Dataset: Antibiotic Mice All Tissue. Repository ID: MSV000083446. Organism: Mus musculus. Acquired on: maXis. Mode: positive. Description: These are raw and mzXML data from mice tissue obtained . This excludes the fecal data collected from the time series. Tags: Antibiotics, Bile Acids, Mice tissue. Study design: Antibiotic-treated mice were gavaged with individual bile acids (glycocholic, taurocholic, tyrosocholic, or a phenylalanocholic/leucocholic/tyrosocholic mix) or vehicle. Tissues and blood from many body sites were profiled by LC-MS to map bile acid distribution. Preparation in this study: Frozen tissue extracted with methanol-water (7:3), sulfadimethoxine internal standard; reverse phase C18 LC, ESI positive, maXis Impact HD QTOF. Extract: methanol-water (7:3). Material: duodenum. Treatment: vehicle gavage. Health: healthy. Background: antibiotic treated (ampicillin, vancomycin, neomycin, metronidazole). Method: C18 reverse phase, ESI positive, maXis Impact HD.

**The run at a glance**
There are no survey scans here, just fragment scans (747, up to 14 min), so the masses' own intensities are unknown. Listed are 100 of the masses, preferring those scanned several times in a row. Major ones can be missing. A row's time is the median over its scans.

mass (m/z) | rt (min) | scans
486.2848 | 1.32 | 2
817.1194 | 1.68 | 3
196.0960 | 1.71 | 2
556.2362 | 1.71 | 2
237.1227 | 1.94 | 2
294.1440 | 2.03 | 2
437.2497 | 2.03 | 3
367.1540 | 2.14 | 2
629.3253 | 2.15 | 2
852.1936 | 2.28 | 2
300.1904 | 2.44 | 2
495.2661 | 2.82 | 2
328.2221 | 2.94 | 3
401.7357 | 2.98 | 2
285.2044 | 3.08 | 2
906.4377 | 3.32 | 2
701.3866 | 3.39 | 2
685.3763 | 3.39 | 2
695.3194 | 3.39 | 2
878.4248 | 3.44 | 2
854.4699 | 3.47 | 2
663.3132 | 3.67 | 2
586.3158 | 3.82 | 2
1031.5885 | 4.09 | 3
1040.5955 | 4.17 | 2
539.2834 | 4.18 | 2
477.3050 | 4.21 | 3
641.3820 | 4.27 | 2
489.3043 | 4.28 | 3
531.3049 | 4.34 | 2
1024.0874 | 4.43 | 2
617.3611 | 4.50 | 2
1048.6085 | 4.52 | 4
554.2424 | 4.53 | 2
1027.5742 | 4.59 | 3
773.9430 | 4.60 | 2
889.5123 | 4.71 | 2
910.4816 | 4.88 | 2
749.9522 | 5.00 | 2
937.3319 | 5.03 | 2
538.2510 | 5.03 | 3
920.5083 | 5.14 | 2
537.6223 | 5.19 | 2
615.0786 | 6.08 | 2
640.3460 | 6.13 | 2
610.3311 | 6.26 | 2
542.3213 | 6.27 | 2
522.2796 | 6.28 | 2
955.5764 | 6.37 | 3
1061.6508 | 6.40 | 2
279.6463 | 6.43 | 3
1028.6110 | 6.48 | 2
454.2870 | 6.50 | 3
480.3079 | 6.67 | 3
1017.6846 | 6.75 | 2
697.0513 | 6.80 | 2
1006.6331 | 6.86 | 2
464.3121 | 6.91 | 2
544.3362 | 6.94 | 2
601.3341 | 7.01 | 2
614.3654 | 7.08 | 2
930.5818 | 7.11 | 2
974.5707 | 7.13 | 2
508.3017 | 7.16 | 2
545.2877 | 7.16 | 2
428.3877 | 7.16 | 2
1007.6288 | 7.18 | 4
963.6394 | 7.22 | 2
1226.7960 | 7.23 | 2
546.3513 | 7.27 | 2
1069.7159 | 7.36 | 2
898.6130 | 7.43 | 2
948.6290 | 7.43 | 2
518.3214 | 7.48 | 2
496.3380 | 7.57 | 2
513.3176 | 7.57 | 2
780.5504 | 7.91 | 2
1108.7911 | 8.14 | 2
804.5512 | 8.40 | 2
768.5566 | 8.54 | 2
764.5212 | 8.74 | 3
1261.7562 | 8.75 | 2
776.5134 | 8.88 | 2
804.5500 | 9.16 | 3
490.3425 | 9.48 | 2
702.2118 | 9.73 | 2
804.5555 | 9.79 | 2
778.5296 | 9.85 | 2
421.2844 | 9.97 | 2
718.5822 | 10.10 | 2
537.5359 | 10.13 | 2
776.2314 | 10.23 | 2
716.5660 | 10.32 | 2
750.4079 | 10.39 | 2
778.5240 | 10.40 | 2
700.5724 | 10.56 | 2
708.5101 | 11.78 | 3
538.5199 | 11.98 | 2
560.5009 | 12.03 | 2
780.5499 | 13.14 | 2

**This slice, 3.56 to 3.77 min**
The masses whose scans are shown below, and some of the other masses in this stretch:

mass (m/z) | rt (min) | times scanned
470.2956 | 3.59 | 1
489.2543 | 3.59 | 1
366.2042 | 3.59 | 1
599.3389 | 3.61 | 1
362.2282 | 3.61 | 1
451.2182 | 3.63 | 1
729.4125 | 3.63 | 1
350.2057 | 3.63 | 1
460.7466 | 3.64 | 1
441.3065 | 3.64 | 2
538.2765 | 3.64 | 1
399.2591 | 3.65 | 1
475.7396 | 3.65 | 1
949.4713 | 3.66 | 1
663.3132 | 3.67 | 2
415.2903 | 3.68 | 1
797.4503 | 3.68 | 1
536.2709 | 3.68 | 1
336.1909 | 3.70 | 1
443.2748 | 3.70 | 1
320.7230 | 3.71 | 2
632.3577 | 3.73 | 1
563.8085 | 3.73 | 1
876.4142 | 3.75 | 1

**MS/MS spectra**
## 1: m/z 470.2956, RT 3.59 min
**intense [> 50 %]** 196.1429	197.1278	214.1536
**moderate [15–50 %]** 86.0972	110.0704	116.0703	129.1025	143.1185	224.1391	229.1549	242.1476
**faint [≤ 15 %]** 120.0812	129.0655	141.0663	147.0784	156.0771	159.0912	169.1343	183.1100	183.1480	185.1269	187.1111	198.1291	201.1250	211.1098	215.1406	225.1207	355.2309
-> Ion formula probably C22H40N5O6+.
Peaks: 110.0704 C5H8N3+; 116.0703 C5H10NO2+; 120.0812 C8H10N+; 129.0655 C5H9N2O2+; 129.1025 C6H13N2O+; 141.0663 C6H9N2O2+; 159.0912 C10H11N2+; 183.1480 C10H19N2O+; 185.1269 C9H17N2O2+; 187.1111 C13H15O+; 196.1429 C10H18N3O+; 197.1278 C10H17N2O2+; 214.1536 C10H20N3O2+; 215.1406 C13H17N3+•; 224.1391 C11H18N3O2+; 229.1549 C11H21N2O3+; 242.1476 C11H20N3O3+; 355.2309 C17H31N4O4+
Ranked candidates for C22H39N5O6 [M+H]+: Gln-Leu-Leu-Pro, CC(C)CC(NC(=O)C(N)CCC(N)=O)C(=O)NC(CC(C)C)C(=O)N1CCCC1C(=O)O 0.17; something else 0.83

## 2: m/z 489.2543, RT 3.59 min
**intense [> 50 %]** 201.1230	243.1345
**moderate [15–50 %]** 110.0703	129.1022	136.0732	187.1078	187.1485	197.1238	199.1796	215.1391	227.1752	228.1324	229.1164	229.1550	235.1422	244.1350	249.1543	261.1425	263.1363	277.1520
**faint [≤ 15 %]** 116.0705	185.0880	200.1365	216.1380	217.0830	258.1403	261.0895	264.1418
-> Ion formula probably C21H37N4O9+. This spectrum alone may not be enough to confirm it.
Peaks: 110.0703 C5H8N3+; 116.0705 C5H10NO2+; 129.1022 C6H13N2O+; 187.1078 C8H15N2O3+; 187.1485 C14H19+; 197.1238 C5H17N4O4+; 199.1796 C11H23N2O+; 201.1230 C9H17N2O3+; 215.1391 C10H19N2O3+; 216.1380 C14H18NO+; 217.0830 C11H11N3O2+•; 227.1752 C12H23N2O2+; 228.1324 C10H18N3O3+; 229.1164 C10H17N2O4+; 229.1550 C11H21N2O3+; 235.1422 C13H19N2O2+; 243.1345 C11H19N2O4+; 249.1543 C9H21N4O4+; 261.0895 C18H13O2+; 261.1425 C11H21N2O5+; 277.1520 C15H21N2O3+

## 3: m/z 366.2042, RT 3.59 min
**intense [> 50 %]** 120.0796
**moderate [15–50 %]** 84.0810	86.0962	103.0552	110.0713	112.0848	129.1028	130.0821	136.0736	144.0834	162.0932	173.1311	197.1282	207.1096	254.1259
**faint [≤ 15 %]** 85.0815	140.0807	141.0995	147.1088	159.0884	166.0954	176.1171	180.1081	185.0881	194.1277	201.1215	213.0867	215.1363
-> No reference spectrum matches. No formula scored well. Low-mass fragments fit 173.1311 C13H17+, 140.0807 C6H10N3O+, 120.0796 C8H10N+, 86.0962 C5H12N+, 84.0810 C5H10N+. Often a marker: 120.0796 (phenylalanine immonium), 86.0962 (leucine or isoleucine immonium), 84.0810 (lysine or pipecolate immonium); isomers are possible.

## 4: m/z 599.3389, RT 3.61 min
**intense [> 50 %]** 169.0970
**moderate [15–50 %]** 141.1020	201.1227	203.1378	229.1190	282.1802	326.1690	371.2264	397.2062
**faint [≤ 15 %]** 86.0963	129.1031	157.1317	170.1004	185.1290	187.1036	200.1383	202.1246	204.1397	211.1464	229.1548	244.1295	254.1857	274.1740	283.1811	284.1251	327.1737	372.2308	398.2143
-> Likely formula C27H46N6O9 ([M+H]+, ion C27H47N6O9+).
Peaks: 86.0963 C5H12N+; 141.1020 C7H13N2O+; 169.0970 C8H13N2O2+; 201.1227 C9H17N2O3+; 203.1378 C9H19N2O3+; 229.1190 C11H13N6+; 229.1548 C11H21N2O3+; 254.1857 C13H24N3O2+; 282.1802 C14H24N3O3+; 326.1690 C15H24N3O5+; 397.2062 C18H29N4O6+

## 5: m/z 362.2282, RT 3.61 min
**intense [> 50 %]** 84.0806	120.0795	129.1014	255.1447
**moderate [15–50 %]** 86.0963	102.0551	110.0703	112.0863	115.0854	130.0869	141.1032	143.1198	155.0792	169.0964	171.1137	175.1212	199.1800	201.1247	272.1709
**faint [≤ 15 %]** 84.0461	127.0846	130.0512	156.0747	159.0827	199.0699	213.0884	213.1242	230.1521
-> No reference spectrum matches. No formula scored well. Low-mass fragments fit 120.0795 C8H10N+, 115.0854 C5H11N2O+, 110.0703 C5H8N3+, 102.0551 C4H8NO2+, 86.0963 C5H12N+, 84.0806 C5H10N+. Often a marker: 120.0795 (phenylalanine immonium), 110.0703 (histidine immonium), 86.0963 (leucine or isoleucine immonium); isomers are possible.

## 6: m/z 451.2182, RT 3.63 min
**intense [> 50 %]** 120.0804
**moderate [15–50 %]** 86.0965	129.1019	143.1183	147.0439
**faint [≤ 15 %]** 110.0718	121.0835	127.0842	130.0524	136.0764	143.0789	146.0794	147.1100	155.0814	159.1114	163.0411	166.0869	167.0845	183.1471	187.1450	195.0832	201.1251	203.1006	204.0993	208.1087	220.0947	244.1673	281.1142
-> Likely formula C21H30N4O7 ([M+H]+, ion C21H31N4O7+). A better scan would help confirm this.
Peaks: 86.0965 C5H12N+; 120.0804 C8H10N+; 129.1019 C6H13N2O+; 143.1183 C7H15N2O+; 147.0439 C9H7O2+; 155.0814 C7H11N2O2+; 159.1114 C7H15N2O2+; 167.0845 C13H11+; 203.1006 C8H15N2O4+

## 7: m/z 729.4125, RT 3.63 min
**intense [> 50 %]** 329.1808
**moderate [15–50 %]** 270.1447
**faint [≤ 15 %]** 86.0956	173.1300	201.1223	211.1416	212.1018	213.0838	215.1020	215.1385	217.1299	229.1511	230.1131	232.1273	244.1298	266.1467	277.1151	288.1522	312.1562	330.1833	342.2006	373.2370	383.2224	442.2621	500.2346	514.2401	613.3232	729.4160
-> Likely formula C32H56N8O11 ([M+H]+, ion C32H57N8O11+).
Peaks: 86.0956 C5H12N+; 201.1223 C9H17N2O3+; 212.1018 C9H14N3O3+; 215.1385 C10H19N2O3+; 232.1273 C9H18N3O4+; 500.2346 C21H34N5O9+; 729.4160 C32H57N8O11+ (precursor)

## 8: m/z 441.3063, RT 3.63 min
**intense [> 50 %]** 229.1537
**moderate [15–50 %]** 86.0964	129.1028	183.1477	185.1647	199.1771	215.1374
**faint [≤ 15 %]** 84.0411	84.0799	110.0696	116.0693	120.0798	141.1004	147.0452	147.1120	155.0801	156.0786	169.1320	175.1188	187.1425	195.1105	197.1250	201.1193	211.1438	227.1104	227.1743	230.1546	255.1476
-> Likely formula C22H40N4O5 ([M+H]+, ion C22H41N4O5+).
Peaks: 84.0799 C5H10N+; 86.0964 C5H12N+; 116.0693 C5H10NO2+; 120.0798 C8H10N+; 147.1120 C6H15N2O2+; 155.0801 C7H11N2O2+; 169.1320 C9H17N2O+; 175.1188 C6H15N4O2+; 183.1477 C10H19N2O+; 185.1647 C10H21N2O+; 187.1425 C9H19N2O2+; 211.1438 C11H19N2O2+; 215.1374 C10H19N2O3+; 227.1743 C12H23N2O2+; 229.1537 C11H21N2O3+

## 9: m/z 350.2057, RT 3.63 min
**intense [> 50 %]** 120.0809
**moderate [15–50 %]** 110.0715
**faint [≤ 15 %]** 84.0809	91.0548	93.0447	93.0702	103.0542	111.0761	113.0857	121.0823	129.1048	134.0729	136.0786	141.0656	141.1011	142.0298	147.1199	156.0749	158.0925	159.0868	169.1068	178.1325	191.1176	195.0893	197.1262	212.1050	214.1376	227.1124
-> Likely formula C18H27N3O4 ([M+H]+, ion C18H28N3O4+).
Peaks: 84.0809 C5H10N+; 103.0542 C8H7+; 110.0715 C5H8N3+; 120.0809 C8H10N+; 178.1325 C10H16N3+; 191.1176 C11H15N2O+
Ranked candidates for C18H27N3O4 [M+H]+: Phe-Ala-Ile, CCC(C)C(NC(=O)C(C)NC(=O)C(N)Cc1ccccc1)C(=O)O 0.09; Ala-Phe-Ile, CCC(C)C(NC(=O)C(Cc1ccccc1)NC(=O)C(C)N)C(=O)O 0.04; something else 0.87

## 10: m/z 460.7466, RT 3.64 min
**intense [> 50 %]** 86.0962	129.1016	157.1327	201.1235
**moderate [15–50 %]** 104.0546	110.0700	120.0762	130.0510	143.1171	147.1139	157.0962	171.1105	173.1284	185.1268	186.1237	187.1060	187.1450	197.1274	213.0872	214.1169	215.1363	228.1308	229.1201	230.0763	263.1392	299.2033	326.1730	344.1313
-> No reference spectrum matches. No formula scored well. Low-mass fragments fit 86.0962 C5H12N+. Often a marker: 86.0962 (leucine or isoleucine immonium); isomers are possible.

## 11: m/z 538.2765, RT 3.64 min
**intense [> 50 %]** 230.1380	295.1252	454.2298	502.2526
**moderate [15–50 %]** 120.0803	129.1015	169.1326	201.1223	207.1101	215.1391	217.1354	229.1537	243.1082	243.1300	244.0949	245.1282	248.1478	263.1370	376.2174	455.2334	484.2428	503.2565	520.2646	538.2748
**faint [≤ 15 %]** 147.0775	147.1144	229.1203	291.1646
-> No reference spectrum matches. No formula scored well. Precursor loses H2O to 520.2646, 2 H2O to 502.2526, 3 H2O to 484.2428. Low-mass fragments fit 120.0803 C8H10N+. Often a marker: 120.0803 (phenylalanine immonium); isomers are possible.

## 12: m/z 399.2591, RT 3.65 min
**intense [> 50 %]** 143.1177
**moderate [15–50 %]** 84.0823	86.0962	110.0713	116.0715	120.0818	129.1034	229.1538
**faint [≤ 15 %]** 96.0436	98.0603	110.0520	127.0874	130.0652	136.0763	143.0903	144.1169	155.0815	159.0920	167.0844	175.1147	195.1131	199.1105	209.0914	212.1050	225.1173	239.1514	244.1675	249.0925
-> Ion formula probably C19H35N4O5+.
Peaks: 86.0962 C5H12N+; 96.0436 C5H6NO+; 98.0603 C5H8NO+; 110.0713 C5H8N3+; 130.0652 C9H8N+; 143.1177 C7H15N2O+; 155.0815 C7H11N2O2+; 159.0920 C10H11N2+; 167.0844 C13H11+; 195.1131 C10H15N2O2+; 199.1105 C14H15O+; 209.0914 C10H13N2O3+; 225.1173 C6H17N4O5+; 229.1538 C11H21N2O3+; 244.1675 C16H22NO+

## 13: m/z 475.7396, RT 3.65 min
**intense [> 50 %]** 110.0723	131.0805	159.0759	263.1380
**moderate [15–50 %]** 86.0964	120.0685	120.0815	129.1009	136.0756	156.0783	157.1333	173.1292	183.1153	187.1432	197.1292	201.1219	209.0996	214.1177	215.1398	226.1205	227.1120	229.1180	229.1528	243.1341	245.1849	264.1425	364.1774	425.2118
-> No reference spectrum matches. No formula scored well. Low-mass fragments fit 157.1333 C8H17N2O+, 136.0756 C8H10NO+, 131.0805 C5H11N2O2+, 86.0964 C5H12N+. Often a marker: 136.0756 (tyrosine immonium), 86.0964 (leucine or isoleucine immonium); isomers are possible.

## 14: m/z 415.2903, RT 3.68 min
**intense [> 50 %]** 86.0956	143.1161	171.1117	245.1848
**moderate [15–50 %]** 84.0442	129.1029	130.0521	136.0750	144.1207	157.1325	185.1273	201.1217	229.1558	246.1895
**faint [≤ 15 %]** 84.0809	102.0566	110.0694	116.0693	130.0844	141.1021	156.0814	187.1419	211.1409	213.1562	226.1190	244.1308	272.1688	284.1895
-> Ion formula probably C20H39N4O5+.
Peaks: 84.0442 C4H6NO+; 84.0809 C5H10N+; 86.0956 C5H12N+; 116.0693 C5H10NO2+; 130.0521 C8H6N2+•; 136.0750 C8H10NO+; 141.1021 C7H13N2O+; 157.1325 C8H17N2O+; 171.1117 C8H15N2O2+; 185.1273 C9H17N2O2+; 201.1217 C9H17N2O3+; 245.1848 C12H25N2O3+

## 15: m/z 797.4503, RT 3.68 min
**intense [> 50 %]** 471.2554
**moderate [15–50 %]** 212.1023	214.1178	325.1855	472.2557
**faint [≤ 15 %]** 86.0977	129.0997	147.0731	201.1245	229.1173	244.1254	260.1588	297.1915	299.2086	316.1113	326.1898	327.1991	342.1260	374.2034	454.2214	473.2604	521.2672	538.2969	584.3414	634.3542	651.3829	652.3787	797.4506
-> Ion formula probably C35H61N10O11+.
Peaks: 212.1023 C9H14N3O3+; 214.1178 C9H16N3O3+; 229.1173 C10H17N2O4+; 260.1588 C11H22N3O4+; 472.2557 C24H34N5O5+; 797.4506 C35H61N10O11+ (precursor)

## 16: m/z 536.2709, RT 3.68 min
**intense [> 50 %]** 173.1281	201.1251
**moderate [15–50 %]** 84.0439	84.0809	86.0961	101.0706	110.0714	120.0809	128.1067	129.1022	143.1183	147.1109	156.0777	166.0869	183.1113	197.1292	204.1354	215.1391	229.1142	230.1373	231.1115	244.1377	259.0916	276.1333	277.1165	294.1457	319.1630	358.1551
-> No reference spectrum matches. No formula scored well. Low-mass fragments fit 143.1183 C7H15N2O+, 129.1022 C6H13N2O+, 120.0809 C8H10N+, 101.0706 C4H9N2O+, 86.0961 C5H12N+, 84.0809 C5H10N+, 84.0439 C4H6NO+. Often a marker: 120.0809 (phenylalanine immonium), 86.0961 (leucine or isoleucine immonium), 84.0809 (lysine or pipecolate immonium); isomers are possible.

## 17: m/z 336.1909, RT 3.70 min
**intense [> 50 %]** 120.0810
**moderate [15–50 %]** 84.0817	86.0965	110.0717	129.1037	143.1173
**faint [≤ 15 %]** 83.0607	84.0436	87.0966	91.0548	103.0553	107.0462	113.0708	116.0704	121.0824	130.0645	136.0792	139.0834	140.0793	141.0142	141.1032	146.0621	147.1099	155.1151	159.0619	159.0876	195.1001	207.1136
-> Likely formula C17H25N3O4 ([M+H]+, ion C17H26N3O4+).
Peaks: 83.0607 C4H7N2+; 84.0436 C4H6NO+; 86.0965 C5H12N+; 91.0548 C7H7+; 110.0717 C5H8N3+; 113.0708 C5H9N2O+; 116.0704 C5H10NO2+; 120.0810 C8H10N+; 130.0645 C9H8N+; 143.1173 C7H15N2O+; 195.1001 C11H15O3+
Ranked candidates for C17H25N3O4 [M+H]+: Gly-Leu-Phe, CC(C)CC(NC(=O)CN)C(=O)NC(Cc1ccccc1)C(=O)O 0.20; Leu-Gly-Phe, CC(C)CC(N)C(=O)NCC(=O)NC(Cc1ccccc1)C(=O)O 0.10; Phe-Ile-Gly, CCC(C)C(NC(=O)C(N)Cc1ccccc1)C(=O)NCC(=O)O 0.04; Gly-Phe-Leu, CC(C)CC(NC(=O)C(Cc1ccccc1)NC(=O)CN)C(=O)O 0.04; Leu-Phe-Gly, CC(C)CC(N)C(=O)NC(Cc1ccccc1)C(=O)NCC(=O)O 0.03; something else 0.59

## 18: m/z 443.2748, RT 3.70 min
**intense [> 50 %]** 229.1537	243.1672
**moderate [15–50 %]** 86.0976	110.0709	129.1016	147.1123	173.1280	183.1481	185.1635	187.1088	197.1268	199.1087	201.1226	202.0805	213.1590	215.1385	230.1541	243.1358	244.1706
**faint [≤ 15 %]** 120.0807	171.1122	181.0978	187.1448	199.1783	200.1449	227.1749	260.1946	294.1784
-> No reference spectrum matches. No formula scored well. Low-mass fragments fit 120.0807 C8H10N+.

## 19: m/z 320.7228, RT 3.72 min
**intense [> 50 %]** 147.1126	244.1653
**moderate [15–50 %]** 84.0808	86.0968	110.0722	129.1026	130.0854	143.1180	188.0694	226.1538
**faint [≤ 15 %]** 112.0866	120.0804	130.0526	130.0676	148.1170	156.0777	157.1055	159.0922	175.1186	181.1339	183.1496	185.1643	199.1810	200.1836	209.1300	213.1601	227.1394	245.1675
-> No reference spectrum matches. No formula scored well. Low-mass fragments fit 120.0804 C8H10N+, 86.0968 C5H12N+, 84.0808 C5H10N+. Often a marker: 86.0968 (leucine or isoleucine immonium), 84.0808 (lysine or pipecolate immonium); isomers are possible.

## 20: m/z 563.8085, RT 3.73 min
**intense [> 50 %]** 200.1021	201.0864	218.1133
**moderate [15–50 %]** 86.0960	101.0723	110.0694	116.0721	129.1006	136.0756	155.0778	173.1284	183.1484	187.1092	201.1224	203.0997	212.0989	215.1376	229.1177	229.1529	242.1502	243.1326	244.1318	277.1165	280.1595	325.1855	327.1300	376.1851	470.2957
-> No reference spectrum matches. No formula scored well. Low-mass fragments fit 136.0756 C8H10NO+, 86.0960 C5H12N+. Often a marker: 136.0756 (tyrosine immonium), 86.0960 (leucine or isoleucine immonium); isomers are possible.

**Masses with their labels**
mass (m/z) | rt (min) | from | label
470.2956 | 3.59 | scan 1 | tentatively C22H40N5O6+
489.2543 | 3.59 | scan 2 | tentatively C21H37N4O9+
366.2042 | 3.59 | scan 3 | unassigned
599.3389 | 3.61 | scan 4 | probably C27H46N6O9 [M+H]+
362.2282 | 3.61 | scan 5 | unassigned
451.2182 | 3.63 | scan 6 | probably C21H30N4O7 [M+H]+
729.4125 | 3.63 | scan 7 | probably C32H56N8O11 [M+H]+
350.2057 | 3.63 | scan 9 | probably C18H27N3O4 [M+H]+
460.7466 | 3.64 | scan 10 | unassigned
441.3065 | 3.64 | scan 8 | probably C22H40N4O5 [M+H]+
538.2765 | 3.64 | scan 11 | unassigned
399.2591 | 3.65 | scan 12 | tentatively C19H35N4O5+
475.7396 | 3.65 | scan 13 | unassigned
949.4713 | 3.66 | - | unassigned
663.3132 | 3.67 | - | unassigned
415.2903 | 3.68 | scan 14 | tentatively C20H39N4O5+
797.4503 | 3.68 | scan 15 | tentatively C35H61N10O11+
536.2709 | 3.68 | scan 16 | unassigned
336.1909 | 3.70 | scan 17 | probably C17H25N3O4 [M+H]+
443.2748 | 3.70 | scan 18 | unassigned
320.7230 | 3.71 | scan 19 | unassigned
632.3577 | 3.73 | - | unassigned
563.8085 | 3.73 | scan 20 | unassigned
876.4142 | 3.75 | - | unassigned